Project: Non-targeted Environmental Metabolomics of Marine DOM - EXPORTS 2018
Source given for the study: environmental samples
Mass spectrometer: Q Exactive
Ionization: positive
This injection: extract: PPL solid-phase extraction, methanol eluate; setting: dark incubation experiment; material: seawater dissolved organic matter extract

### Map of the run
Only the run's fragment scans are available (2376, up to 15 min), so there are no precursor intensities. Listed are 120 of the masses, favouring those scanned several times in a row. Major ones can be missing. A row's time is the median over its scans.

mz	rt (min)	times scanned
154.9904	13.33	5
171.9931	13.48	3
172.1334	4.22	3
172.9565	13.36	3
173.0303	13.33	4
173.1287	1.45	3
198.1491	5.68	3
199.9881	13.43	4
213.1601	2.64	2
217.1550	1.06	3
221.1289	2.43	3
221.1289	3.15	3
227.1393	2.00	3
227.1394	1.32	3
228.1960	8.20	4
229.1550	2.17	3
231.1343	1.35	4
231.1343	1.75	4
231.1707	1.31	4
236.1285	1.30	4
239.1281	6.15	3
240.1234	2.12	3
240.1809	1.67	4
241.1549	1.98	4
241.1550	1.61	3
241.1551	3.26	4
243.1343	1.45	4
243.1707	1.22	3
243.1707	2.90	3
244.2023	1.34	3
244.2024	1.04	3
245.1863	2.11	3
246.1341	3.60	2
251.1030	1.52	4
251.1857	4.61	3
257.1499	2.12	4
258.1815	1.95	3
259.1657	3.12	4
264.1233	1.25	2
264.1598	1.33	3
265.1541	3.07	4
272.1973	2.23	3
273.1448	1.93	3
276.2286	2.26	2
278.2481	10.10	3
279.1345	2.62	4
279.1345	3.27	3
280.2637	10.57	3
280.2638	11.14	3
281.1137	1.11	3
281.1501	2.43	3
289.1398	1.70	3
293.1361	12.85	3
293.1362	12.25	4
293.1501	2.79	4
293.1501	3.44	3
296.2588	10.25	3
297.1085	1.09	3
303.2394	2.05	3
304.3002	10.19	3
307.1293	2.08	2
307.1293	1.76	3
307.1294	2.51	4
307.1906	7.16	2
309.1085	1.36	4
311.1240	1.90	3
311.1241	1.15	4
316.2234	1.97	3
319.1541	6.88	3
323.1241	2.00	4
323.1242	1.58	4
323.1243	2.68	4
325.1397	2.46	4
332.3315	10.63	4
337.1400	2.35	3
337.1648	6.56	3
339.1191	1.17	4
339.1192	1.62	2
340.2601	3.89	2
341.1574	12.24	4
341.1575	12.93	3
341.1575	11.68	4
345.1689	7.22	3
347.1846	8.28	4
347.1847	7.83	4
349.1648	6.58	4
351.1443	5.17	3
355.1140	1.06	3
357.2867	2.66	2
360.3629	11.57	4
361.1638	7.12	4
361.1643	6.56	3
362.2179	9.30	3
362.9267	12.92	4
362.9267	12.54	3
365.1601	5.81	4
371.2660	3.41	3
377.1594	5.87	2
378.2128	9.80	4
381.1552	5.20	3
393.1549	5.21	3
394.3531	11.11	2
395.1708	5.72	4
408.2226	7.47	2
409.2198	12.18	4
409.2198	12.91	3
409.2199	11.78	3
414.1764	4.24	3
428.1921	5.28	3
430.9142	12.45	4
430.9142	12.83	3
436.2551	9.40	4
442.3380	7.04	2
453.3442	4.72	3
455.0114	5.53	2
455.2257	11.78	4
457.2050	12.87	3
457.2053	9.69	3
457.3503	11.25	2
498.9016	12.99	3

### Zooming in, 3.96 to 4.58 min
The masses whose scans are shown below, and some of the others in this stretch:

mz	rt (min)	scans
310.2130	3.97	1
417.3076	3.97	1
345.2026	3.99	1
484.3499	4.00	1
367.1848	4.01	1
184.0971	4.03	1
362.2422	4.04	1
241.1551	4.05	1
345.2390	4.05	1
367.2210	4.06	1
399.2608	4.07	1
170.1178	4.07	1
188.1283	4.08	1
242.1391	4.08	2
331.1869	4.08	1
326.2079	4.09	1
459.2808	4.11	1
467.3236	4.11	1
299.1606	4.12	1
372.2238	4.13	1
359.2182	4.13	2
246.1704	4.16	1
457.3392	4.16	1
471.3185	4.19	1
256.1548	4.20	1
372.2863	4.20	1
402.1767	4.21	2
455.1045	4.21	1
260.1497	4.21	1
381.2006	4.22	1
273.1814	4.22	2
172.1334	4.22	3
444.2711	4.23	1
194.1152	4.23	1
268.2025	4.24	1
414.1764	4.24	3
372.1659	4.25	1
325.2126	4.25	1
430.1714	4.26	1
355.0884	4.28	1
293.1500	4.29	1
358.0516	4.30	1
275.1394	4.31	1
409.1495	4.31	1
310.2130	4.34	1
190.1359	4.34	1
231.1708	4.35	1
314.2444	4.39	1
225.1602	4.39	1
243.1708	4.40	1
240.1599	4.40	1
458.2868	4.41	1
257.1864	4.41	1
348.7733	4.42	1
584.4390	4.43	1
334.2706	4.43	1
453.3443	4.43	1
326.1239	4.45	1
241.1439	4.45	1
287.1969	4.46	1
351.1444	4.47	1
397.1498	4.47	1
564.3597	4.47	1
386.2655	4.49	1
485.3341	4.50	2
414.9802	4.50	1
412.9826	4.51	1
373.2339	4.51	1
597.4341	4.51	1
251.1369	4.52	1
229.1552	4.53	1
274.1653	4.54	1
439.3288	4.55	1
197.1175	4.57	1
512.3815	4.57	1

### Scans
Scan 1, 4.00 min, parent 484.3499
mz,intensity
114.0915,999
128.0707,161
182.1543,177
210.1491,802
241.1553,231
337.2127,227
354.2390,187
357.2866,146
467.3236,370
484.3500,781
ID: Ion C24H46N5O5+, likely [M+H]+ of C24H45N5O5; structure open.
Peak assignments: m/z 484.3500 precursor; m/z 467.3236 C24H43N4O5+ (loss of NH3); m/z 357.2866 C18H37N4O3+; m/z 354.2390 C18H32N3O4+; m/z 337.2127 C18H29N2O4+; m/z 241.1553 C12H21N2O3+; m/z 210.1491 C12H20NO2+; m/z 182.1543 C11H20NO+; m/z 128.0707 C6H10NO2+; m/z 114.0915 C6H12NO+

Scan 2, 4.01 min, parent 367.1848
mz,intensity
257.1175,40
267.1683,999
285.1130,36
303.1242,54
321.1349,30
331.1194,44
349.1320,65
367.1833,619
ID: Ion C16H28N2NaO6+, likely [M+Na]+ of C16H28N2O6; structure open. This ion alone may not settle the call.
Peak assignments: m/z 367.1833 precursor; m/z 267.1683 C12H24N2NaO3+

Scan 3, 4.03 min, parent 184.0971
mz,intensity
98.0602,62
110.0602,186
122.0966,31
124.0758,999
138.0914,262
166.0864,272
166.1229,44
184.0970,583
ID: The ion is C9H14NO3+.
Peak assignments: m/z 184.0970 precursor; m/z 166.0864 C9H12NO2+ (loss of H2O); m/z 138.0914 C8H12NO+ (loss of CH2O2); m/z 124.0758 C7H10NO+ (loss of C2H4O2); m/z 110.0602 C6H8NO+ (loss of C3H6O2); m/z 98.0602 C5H8NO+ (loss of C4H6O2)

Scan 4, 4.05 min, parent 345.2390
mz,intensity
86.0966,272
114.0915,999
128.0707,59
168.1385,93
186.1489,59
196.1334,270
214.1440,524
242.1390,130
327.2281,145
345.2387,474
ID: Ion C17H33N2O5+, likely [M+H]+ of C17H32N2O5; structure open. Likely class: Fatty Acyls.
Peak assignments: m/z 345.2387 precursor; m/z 327.2281 C17H31N2O4+ (loss of H2O); m/z 242.1390 C12H20NO4+; m/z 214.1440 C11H20NO3+; m/z 196.1334 C11H18NO2+; m/z 186.1489 C10H20NO2+; m/z 168.1385 C10H18NO+; m/z 128.0707 C6H10NO2+; m/z 114.0915 C6H12NO+; m/z 86.0966 C5H12N+

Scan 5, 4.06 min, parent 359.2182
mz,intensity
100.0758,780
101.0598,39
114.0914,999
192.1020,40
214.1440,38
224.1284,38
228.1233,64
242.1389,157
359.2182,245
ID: Ion C17H31N2O6+, likely [M+H]+ of C17H30N2O6; structure open.
Peak assignments: m/z 359.2182 precursor; m/z 242.1389 C12H20NO4+; m/z 228.1233 C11H18NO4+; m/z 114.0914 C6H12NO+; m/z 100.0758 C5H10NO+
Possible structures for C17H30N2O6 [M+H]+ (probability): O=C(O)CCCCCNC(=O)CCCCC(=O)NCCCCC(=O)O (in silico), p=15%; none of these, p=85%

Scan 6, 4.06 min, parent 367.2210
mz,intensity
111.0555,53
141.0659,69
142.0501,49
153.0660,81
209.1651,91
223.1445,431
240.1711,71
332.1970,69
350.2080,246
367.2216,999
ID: Elutes with scan 4, and the two masses fit one molecule, C17H32N2O5, as [M+H]+ there and [M+Na]+ here. That would make the ion C17H32N2NaO5+.
Peak assignments: m/z 367.2216 precursor; m/z 223.1445 C12H19N2O2+; m/z 209.1651 C12H21N2O+; m/z 153.0660 C7H9N2O2+; m/z 142.0501 C6H8NO3+; m/z 141.0659 C6H9N2O2+; m/z 111.0555 C5H7N2O+

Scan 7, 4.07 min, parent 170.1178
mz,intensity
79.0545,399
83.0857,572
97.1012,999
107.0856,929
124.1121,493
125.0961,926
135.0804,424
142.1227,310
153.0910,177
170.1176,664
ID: The ion is C9H16NO2+.
Peak assignments: m/z 170.1176 precursor; m/z 153.0910 C9H13O2+ (loss of NH3); m/z 142.1227 C8H16NO+ (loss of CO); m/z 135.0804 C9H11O+ (loss of H2O + NH3); m/z 125.0961 C8H13O+ (loss of CH3NO); m/z 124.1121 C8H14N+ (loss of CH2O2); m/z 107.0856 C8H11+ (loss of CH5NO2); m/z 97.1012 C7H13+ (loss of C2H3NO2); m/z 83.0857 C6H11+ (loss of C3H5NO2); m/z 79.0545 C6H7+ (loss of C3H9NO2)

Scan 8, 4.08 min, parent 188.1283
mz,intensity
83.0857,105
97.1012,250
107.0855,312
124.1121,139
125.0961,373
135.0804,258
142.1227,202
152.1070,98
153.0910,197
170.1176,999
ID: [M+H]+ of C9H17NO3; best candidate, uncertain: 9-amino-9-oxononanoic acid, NC(=O)CCCCCCCC(=O)O. Likely class: Fatty Acyls.
Peak assignments: m/z 170.1176 C9H16NO2+ (loss of H2O); m/z 153.0910 C9H13O2+ (loss of H2O + NH3); m/z 152.1070 C9H14NO+ (loss of 2 H2O); m/z 142.1227 C8H16NO+ (loss of CH2O2); m/z 135.0804 C9H11O+ (loss of 2 H2O + NH3); m/z 125.0961 C8H13O+ (loss of CH5NO2); m/z 124.1121 C8H14N+ (loss of CH2O2 + H2O); m/z 107.0855 C8H11+; m/z 97.1012 C7H13+ (loss of C2H5NO3); m/z 83.0857 C6H11+
Possible structures for C9H17NO3 [M+H]+ (probability): 9-amino-9-oxononanoic acid, NC(=O)CCCCCCCC(=O)O, p=53%; 8-amino-7-oxononanoic acid, CC(N)C(=O)CCCCCC(=O)O, p=7%; 8-amino-2-methyl-8-oxooctanoic acid, CC(CCCCCC(N)=O)C(=O)O, p=5%; none of these, p=35%

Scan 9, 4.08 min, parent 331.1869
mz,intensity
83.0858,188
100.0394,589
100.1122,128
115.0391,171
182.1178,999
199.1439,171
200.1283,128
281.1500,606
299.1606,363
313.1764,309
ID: Ion C15H27N2O6+, likely [M+H]+ of C15H26N2O6; structure open.
Peak assignments: m/z 313.1764 C15H25N2O5+ (loss of H2O); m/z 299.1606 C14H23N2O5+ (loss of CH4O); m/z 281.1500 C14H21N2O4+; m/z 200.1283 C10H18NO3+; m/z 199.1439 C10H19N2O2+; m/z 182.1178 C10H16NO2+; m/z 115.0391 C5H7O3+; m/z 100.1122 C6H14N+; m/z 100.0394 C4H6NO2+; m/z 83.0858 C6H11+

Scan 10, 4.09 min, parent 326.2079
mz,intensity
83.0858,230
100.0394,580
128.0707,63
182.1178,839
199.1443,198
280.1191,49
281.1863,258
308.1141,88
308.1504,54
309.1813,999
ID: The ion is C16H28N3O4+.
Peak assignments: m/z 309.1813 C16H25N2O4+ (loss of NH3); m/z 281.1863 C15H25N2O3+ (loss of CH3NO); m/z 199.1443 C10H19N2O2+; m/z 182.1178 C10H16NO2+; m/z 128.0707 C6H10NO2+; m/z 100.0394 C4H6NO2+; m/z 83.0858 C6H11+

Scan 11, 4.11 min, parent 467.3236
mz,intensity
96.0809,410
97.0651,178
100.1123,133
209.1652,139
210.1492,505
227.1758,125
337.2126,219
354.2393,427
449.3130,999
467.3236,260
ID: Ion C24H43N4O5+, likely [M+H]+ of C24H42N4O5; structure open.
Peak assignments: m/z 467.3236 precursor; m/z 449.3130 C24H41N4O4+ (loss of H2O); m/z 354.2393 C18H32N3O4+; m/z 337.2126 C18H29N2O4+; m/z 227.1758 C12H23N2O2+; m/z 210.1492 C12H20NO2+; m/z 209.1652 C12H21N2O+; m/z 100.1123 C6H14N+; m/z 97.0651 C6H9O+; m/z 96.0809 C6H10N+

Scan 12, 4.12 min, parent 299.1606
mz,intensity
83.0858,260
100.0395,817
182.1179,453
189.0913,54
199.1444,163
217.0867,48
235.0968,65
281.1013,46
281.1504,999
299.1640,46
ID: Ion formula probably C14H23N2O5+.
Peak assignments: m/z 299.1640 precursor; m/z 281.1504 C14H21N2O4+ (loss of H2O); m/z 235.0968 C13H15O4+; m/z 217.0867 C13H13O3+; m/z 199.1444 C10H19N2O2+; m/z 189.0913 C12H13O2+; m/z 182.1179 C10H16NO2+; m/z 100.0395 C4H6NO2+; m/z 83.0858 C6H11+

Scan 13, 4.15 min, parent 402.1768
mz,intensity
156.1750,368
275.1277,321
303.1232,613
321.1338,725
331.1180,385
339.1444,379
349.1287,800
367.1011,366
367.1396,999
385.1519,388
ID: The ion is C18H28NO9+.
Peak assignments: m/z 367.1396 C18H23O8+ (loss of H2O + NH3); m/z 349.1287 C18H21O7+ (loss of 2 H2O + NH3); m/z 339.1444 C17H23O7+ (loss of CH5NO2); m/z 331.1180 C18H19O6+; m/z 321.1338 C17H21O6+; m/z 303.1232 C17H19O5+; m/z 275.1277 C16H19O4+; m/z 156.1750 C10H22N+

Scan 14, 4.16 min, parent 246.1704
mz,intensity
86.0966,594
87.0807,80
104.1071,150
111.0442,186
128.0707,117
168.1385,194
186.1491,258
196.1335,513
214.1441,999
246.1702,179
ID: The ion is C12H24NO4+.
Peak assignments: m/z 246.1702 precursor; m/z 214.1441 C11H20NO3+ (loss of CH4O); m/z 196.1335 C11H18NO2+; m/z 186.1491 C10H20NO2+ (loss of C2H4O2); m/z 168.1385 C10H18NO+ (loss of C2H6O3); m/z 128.0707 C6H10NO2+; m/z 111.0442 C6H7O2+; m/z 104.1071 C5H14NO+; m/z 87.0807 C5H11O+; m/z 86.0966 C5H12N+

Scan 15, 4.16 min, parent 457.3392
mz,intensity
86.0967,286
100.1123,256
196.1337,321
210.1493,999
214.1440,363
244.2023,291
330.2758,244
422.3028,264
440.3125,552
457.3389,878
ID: Ion C23H45N4O5+, likely [M+H]+ of C23H44N4O5; structure open.
Peak assignments: m/z 457.3389 precursor; m/z 440.3125 C23H42N3O5+ (loss of NH3); m/z 422.3028 C23H40N3O4+ (loss of H2O + NH3); m/z 330.2758 C17H36N3O3+; m/z 244.2023 C12H26N3O2+; m/z 214.1440 C11H20NO3+; m/z 210.1493 C12H20NO2+; m/z 196.1337 C11H18NO2+; m/z 100.1123 C6H14N+; m/z 86.0967 C5H12N+

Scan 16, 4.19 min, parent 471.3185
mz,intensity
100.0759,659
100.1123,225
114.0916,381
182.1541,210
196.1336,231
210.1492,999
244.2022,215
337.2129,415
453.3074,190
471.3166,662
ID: Ion C23H43N4O6+, likely [M+H]+ of C23H42N4O6; structure open.
Peak assignments: m/z 471.3166 precursor; m/z 453.3074 C23H41N4O5+ (loss of H2O); m/z 337.2129 C18H29N2O4+; m/z 244.2022 C12H26N3O2+; m/z 210.1492 C12H20NO2+; m/z 196.1336 C11H18NO2+; m/z 182.1541 C11H20NO+; m/z 114.0916 C6H12NO+; m/z 100.1123 C6H14N+; m/z 100.0759 C5H10NO+

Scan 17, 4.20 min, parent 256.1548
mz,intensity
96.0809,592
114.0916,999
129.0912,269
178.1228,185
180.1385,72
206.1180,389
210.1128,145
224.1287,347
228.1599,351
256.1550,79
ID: The ion is C13H22NO4+.
Peak assignments: m/z 256.1550 precursor; m/z 228.1599 C12H22NO3+ (loss of CO); m/z 224.1287 C12H18NO3+ (loss of CH4O); m/z 210.1128 C11H16NO3+ (loss of C2H6O); m/z 206.1180 C12H16NO2+; m/z 180.1385 C11H18NO+ (loss of C2H4O3); m/z 178.1228 C11H16NO+ (loss of C2H6O3); m/z 129.0912 C7H13O2+; m/z 114.0916 C6H12NO+; m/z 96.0809 C6H10N+

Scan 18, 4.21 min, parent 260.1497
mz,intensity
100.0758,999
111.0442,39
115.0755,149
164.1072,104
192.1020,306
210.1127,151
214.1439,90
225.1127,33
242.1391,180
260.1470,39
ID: Ion C12H22NO5+, likely [M+H]+ of C12H21NO5; structure open.
Peak assignments: m/z 260.1470 precursor; m/z 242.1391 C12H20NO4+ (loss of H2O); m/z 214.1439 C11H20NO3+ (loss of CH2O2); m/z 210.1127 C11H16NO3+; m/z 192.1020 C11H14NO2+; m/z 164.1072 C10H14NO+; m/z 115.0755 C6H11O2+; m/z 100.0758 C5H10NO+
Possible structures for C12H21NO5 [M+H]+ (probability): O=C(O)CCCCCC(=O)NCCCCC(=O)O (in silico), p=11%; 6-(5-carboxypentylamino)-6-oxohexanoic acid, O=C(O)CCCCCNC(=O)CCCCC(=O)O, p=4%; CC(C)C(NC(=O)CCCCCC(=O)O)C(=O)O (in silico), p=3%; none of these, p=82%

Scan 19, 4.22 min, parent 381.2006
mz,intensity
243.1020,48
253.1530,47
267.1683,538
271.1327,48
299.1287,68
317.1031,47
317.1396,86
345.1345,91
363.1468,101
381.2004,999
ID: Ion C17H30N2NaO6+, likely [M+Na]+ of C17H30N2O6; structure open. This ion alone may not settle the call.
Peak assignments: m/z 381.2004 precursor; m/z 267.1683 C12H24N2NaO3+; m/z 253.1530 C11H22N2NaO3+; m/z 243.1020 C15H15O3+

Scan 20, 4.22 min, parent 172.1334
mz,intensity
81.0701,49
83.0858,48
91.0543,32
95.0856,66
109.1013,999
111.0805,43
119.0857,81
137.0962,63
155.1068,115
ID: Ion C9H18NO2+, likely [M+NH4]+ of C9H14O2; structure open.
Peak assignments: m/z 155.1068 C9H15O2+ (loss of NH3); m/z 137.0962 C9H13O+ (loss of H2O + NH3); m/z 119.0857 C9H11+ (loss of 2 H2O + NH3); m/z 111.0805 C7H11O+ (loss of C2H7NO); m/z 109.1013 C8H13+ (loss of CH5NO2); m/z 95.0856 C7H11+ (loss of C2H7NO2); m/z 83.0858 C6H11+ (loss of C3H7NO2); m/z 81.0701 C6H9+ (loss of C3H9NO2)

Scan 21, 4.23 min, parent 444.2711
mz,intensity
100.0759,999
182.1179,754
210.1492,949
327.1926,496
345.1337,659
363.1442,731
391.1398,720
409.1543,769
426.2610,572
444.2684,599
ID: Precursor loses H2O to 426.2610. Small ions: 100.0759 C5H10NO+.

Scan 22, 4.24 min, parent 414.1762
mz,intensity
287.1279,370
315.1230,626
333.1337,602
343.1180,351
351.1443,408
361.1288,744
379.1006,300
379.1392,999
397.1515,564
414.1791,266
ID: The ion is C19H28NO9+.
Peak assignments: m/z 414.1791 precursor; m/z 379.1392 C19H23O8+ (loss of H2O + NH3); m/z 361.1288 C19H21O7+ (loss of 2 H2O + NH3); m/z 351.1443 C18H23O7+ (loss of CH5NO2); m/z 343.1180 C19H19O6+; m/z 333.1337 C18H21O6+; m/z 315.1230 C18H19O5+; m/z 287.1279 C17H19O4+

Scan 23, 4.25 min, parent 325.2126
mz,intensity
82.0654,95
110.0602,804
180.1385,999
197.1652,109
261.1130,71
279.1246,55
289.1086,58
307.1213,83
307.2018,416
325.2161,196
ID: The ion is C17H29N2O4+.
Peak assignments: m/z 325.2161 precursor; m/z 307.2018 C17H27N2O3+ (loss of H2O); m/z 197.1652 C11H21N2O+; m/z 180.1385 C11H18NO+; m/z 110.0602 C6H8NO+; m/z 82.0654 C5H8N+

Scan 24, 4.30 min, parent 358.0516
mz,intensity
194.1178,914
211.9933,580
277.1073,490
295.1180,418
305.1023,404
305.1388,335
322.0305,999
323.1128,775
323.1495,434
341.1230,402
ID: Likely metal adduct ion.

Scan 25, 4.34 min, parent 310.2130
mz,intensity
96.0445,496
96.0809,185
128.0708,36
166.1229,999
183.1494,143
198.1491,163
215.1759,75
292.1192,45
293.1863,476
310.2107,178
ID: The ion is C16H28N3O3+.
Peak assignments: m/z 310.2107 precursor; m/z 293.1863 C16H25N2O3+ (loss of NH3); m/z 215.1759 C11H23N2O2+ (loss of C5H5NO); m/z 198.1491 C11H20NO2+; m/z 183.1494 C10H19N2O+; m/z 166.1229 C10H16NO+; m/z 96.0809 C6H10N+; m/z 96.0445 C5H6NO+

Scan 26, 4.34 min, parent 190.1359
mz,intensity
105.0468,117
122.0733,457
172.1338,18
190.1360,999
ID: Ion C10H21ClN+, likely [M+H]+ of C10H20ClN; structure open. Likely class: Organonitrogen compounds.
Peak assignments: m/z 190.1360 precursor; m/z 122.0733 C5H13ClN+ (loss of C5H8); m/z 105.0468 C5H10Cl+ (loss of C5H11N)

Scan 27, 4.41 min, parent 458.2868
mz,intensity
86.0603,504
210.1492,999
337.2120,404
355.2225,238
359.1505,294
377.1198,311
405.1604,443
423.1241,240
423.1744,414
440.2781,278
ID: Ion formula probably C22H40N3O7+.

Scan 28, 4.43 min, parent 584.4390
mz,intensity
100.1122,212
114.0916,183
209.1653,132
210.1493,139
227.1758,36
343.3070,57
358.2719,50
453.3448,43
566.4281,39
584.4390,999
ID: Ion C30H58N5O6+, likely [M+H]+ of C30H57N5O6; structure open.
Peak assignments: m/z 584.4390 precursor; m/z 566.4281 C30H56N5O5+ (loss of H2O); m/z 453.3448 C24H45N4O4+; m/z 343.3070 C18H39N4O2+; m/z 227.1758 C12H23N2O2+; m/z 210.1493 C12H20NO2+; m/z 209.1653 C12H21N2O+; m/z 114.0916 C6H12NO+; m/z 100.1122 C6H14N+

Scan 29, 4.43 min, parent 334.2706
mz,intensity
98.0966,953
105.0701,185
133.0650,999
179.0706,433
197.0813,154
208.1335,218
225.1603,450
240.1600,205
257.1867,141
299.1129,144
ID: Tentative formulas, best first: C16H36N3O4+, score 0.19. Small ions: 105.0701 C8H9+, 98.0966 C6H12N+.

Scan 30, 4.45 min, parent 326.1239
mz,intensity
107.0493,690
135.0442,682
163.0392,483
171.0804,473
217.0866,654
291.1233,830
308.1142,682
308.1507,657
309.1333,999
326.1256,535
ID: Ion formula probably C15H20NO7+.
Peak assignments: m/z 326.1256 precursor; m/z 308.1142 C15H18NO6+ (loss of H2O); m/z 217.0866 C13H13O3+; m/z 171.0804 C12H11O+; m/z 163.0392 C9H7O3+; m/z 135.0442 C8H7O2+; m/z 107.0493 C7H7O+
Possible structures for C15H19NO7 [M+H]+ (probability): O=C(O)CCCC(NC(Cc1ccc(O)cc1)C(=O)O)C(=O)O, p=11%; none of these, p=89%

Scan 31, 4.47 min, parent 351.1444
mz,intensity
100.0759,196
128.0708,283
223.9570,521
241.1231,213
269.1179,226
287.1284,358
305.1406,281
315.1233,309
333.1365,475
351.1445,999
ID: Ion C18H23O7+, likely [M+H]+ of C18H22O7; structure open.
Peak assignments: m/z 351.1445 precursor; m/z 315.1233 C18H19O5+ (loss of 2 H2O); m/z 287.1284 C17H19O4+ (loss of CH2O2 + H2O); m/z 269.1179 C17H17O3+; m/z 241.1231 C16H17O2+

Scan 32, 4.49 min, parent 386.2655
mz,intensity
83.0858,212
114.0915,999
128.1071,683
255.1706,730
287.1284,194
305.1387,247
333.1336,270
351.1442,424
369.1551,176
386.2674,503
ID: Ion C19H36N3O5+, likely [M+H]+ of C19H35N3O5; structure open. Likely class: Fatty Acyls. A better scan would help confirm this.
Peak assignments: m/z 386.2674 precursor; m/z 255.1706 C13H23N2O3+; m/z 128.1071 C7H14NO+; m/z 114.0915 C6H12NO+; m/z 83.0858 C6H11+

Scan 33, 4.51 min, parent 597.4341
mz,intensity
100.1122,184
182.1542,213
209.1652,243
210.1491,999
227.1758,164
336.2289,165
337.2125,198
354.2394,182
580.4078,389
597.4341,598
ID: Ion C30H57N6O6+, likely [M+H]+ of C30H56N6O6; structure open.
Peak assignments: m/z 597.4341 precursor; m/z 580.4078 C30H54N5O6+ (loss of NH3); m/z 354.2394 C18H32N3O4+; m/z 337.2125 C18H29N2O4+; m/z 336.2289 C18H30N3O3+; m/z 227.1758 C12H23N2O2+; m/z 210.1491 C12H20NO2+; m/z 209.1652 C12H21N2O+; m/z 182.1542 C11H20NO+; m/z 100.1122 C6H14N+
Possible structures for C30H56N6O6 [M+H]+ (probability): NC(=O)CCCCC(=O)NCCCCCCNC(=O)CCCCC(=O)NCCCCCCNC(=O)CCCCC(N)=O (in silico), p=14%; none of these, p=86%

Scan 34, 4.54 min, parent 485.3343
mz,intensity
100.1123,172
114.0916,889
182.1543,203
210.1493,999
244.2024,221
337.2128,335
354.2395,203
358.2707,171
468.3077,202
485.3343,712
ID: Ion C24H45N4O6+, likely [M+H]+ of C24H44N4O6; structure open.
Peak assignments: m/z 485.3343 precursor; m/z 468.3077 C24H42N3O6+ (loss of NH3); m/z 358.2707 C18H36N3O4+; m/z 354.2395 C18H32N3O4+; m/z 337.2128 C18H29N2O4+; m/z 244.2024 C12H26N3O2+; m/z 210.1493 C12H20NO2+; m/z 182.1543 C11H20NO+; m/z 114.0916 C6H12NO+; m/z 100.1123 C6H14N+

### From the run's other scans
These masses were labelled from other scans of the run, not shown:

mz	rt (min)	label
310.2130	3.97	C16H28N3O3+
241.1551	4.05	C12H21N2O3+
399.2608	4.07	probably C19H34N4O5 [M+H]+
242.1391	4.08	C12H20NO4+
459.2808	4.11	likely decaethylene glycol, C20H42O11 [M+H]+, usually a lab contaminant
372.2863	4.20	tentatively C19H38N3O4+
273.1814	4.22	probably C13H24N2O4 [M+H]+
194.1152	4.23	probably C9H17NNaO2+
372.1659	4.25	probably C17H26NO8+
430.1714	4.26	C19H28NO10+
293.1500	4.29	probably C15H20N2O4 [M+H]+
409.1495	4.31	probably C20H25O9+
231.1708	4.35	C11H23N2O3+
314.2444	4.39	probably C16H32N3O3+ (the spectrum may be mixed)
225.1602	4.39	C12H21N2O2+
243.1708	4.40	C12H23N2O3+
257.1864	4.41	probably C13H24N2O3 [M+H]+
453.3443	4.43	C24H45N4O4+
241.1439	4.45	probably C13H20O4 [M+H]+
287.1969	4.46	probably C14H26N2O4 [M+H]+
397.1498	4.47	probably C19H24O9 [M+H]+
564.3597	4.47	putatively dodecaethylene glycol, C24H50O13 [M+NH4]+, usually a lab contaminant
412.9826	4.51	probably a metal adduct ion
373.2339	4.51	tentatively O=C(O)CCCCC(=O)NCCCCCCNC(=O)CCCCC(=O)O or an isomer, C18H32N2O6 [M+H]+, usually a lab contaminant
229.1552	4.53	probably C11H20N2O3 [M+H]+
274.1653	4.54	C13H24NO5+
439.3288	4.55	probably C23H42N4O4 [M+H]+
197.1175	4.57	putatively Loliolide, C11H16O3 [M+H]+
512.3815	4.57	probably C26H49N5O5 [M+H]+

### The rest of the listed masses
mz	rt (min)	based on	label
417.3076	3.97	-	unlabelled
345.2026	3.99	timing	probably [M+H]+ of the molecule that gives 367.1848 (C16H28N2O6)
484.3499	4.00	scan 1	probably C24H45N5O5 [M+H]+
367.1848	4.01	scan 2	probably C16H28N2O6 [M+Na]+
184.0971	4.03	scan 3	C9H14NO3+
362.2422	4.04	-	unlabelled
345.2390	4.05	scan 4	probably C17H32N2O5 [M+H]+
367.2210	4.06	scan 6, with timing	probably [M+Na]+ of the molecule that gives 345.2390 (C17H32N2O5)
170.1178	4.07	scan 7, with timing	probably [M+H-H2O]+ of the molecule that gives 188.1283 (tentatively 9-amino-9-oxononanoic acid)
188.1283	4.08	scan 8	tentatively 9-amino-9-oxononanoic acid, C9H17NO3 [M+H]+
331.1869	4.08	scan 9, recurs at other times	probably C15H26N2O6 [M+H]+ (perhaps background, or a peak's tail)
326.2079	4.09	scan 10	C16H28N3O4+
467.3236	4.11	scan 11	probably C24H42N4O5 [M+H]+
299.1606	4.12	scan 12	tentatively C14H23N2O5+
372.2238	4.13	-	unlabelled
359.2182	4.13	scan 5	probably C17H30N2O6 [M+H]+
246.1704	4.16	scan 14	C12H24NO4+
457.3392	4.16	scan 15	probably C23H44N4O5 [M+H]+
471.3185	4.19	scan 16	probably C23H42N4O6 [M+H]+
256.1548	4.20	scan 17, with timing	probably [M+H-NH3]+ of the molecule that gives 273.1814 (C13H24N2O4)
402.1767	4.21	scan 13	C18H28NO9+
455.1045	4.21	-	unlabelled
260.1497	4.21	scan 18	probably C12H21NO5 [M+H]+
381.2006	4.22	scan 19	probably C17H30N2O6 [M+Na]+
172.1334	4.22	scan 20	probably C9H14O2 [M+NH4]+
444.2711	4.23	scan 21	unlabelled
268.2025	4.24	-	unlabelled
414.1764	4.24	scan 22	C19H28NO9+
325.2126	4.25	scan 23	C17H29N2O4+
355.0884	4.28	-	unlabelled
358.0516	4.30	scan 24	probably a metal adduct ion
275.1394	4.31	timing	probably [M+H-H2O]+ of the molecule that gives 293.1500 (C15H20N2O4)
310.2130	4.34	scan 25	C16H28N3O3+
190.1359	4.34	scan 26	probably C10H20ClN [M+H]+
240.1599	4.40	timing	probably [M+H-NH3]+ of the molecule that gives 257.1864 (C13H24N2O3)
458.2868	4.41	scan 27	tentatively C22H40N3O7+
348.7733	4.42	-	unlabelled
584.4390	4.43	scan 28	probably C30H57N5O6 [M+H]+
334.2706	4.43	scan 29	unlabelled
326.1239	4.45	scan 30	tentatively C15H20NO7+
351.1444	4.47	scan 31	probably C18H22O7 [M+H]+
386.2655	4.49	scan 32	probably C19H35N3O5 [M+H]+
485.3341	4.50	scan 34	probably C24H44N4O6 [M+H]+
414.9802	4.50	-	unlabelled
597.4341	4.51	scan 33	probably C30H56N6O6 [M+H]+
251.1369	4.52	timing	probably [M+Na]+ of the molecule that gives 229.1552 (C11H20N2O3)

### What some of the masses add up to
- At 4.01 min, 2 masses probably come from one molecule, C16H28N2O6: 367.1848 [M+Na]+ and 345.2026 [M+H]+.
- At 4.05 min, 2 masses probably come from one molecule, C17H32N2O5: 345.2390 [M+H]+ and 367.2210 [M+Na]+.
- At 4.08 min, 2 masses probably come from one molecule, tentatively 9-amino-9-oxononanoic acid (C9H17NO3): 188.1283 [M+H]+ and 170.1178 [M+H-H2O]+.
- At 4.22 min, 2 masses probably come from one molecule, C13H24N2O4: 273.1814 [M+H]+ and 256.1548 [M+H-NH3]+.
- At 4.29 min, 2 masses probably come from one molecule, C15H20N2O4: 293.1500 [M+H]+ and 275.1394 [M+H-H2O]+.
- At 4.41 min, 2 masses probably come from one molecule, C13H24N2O3: 257.1864 [M+H]+ and 240.1599 [M+H-NH3]+.
- At 4.53 min, 2 masses probably come from one molecule, C11H20N2O3: 229.1552 [M+H]+ and 251.1369 [M+Na]+.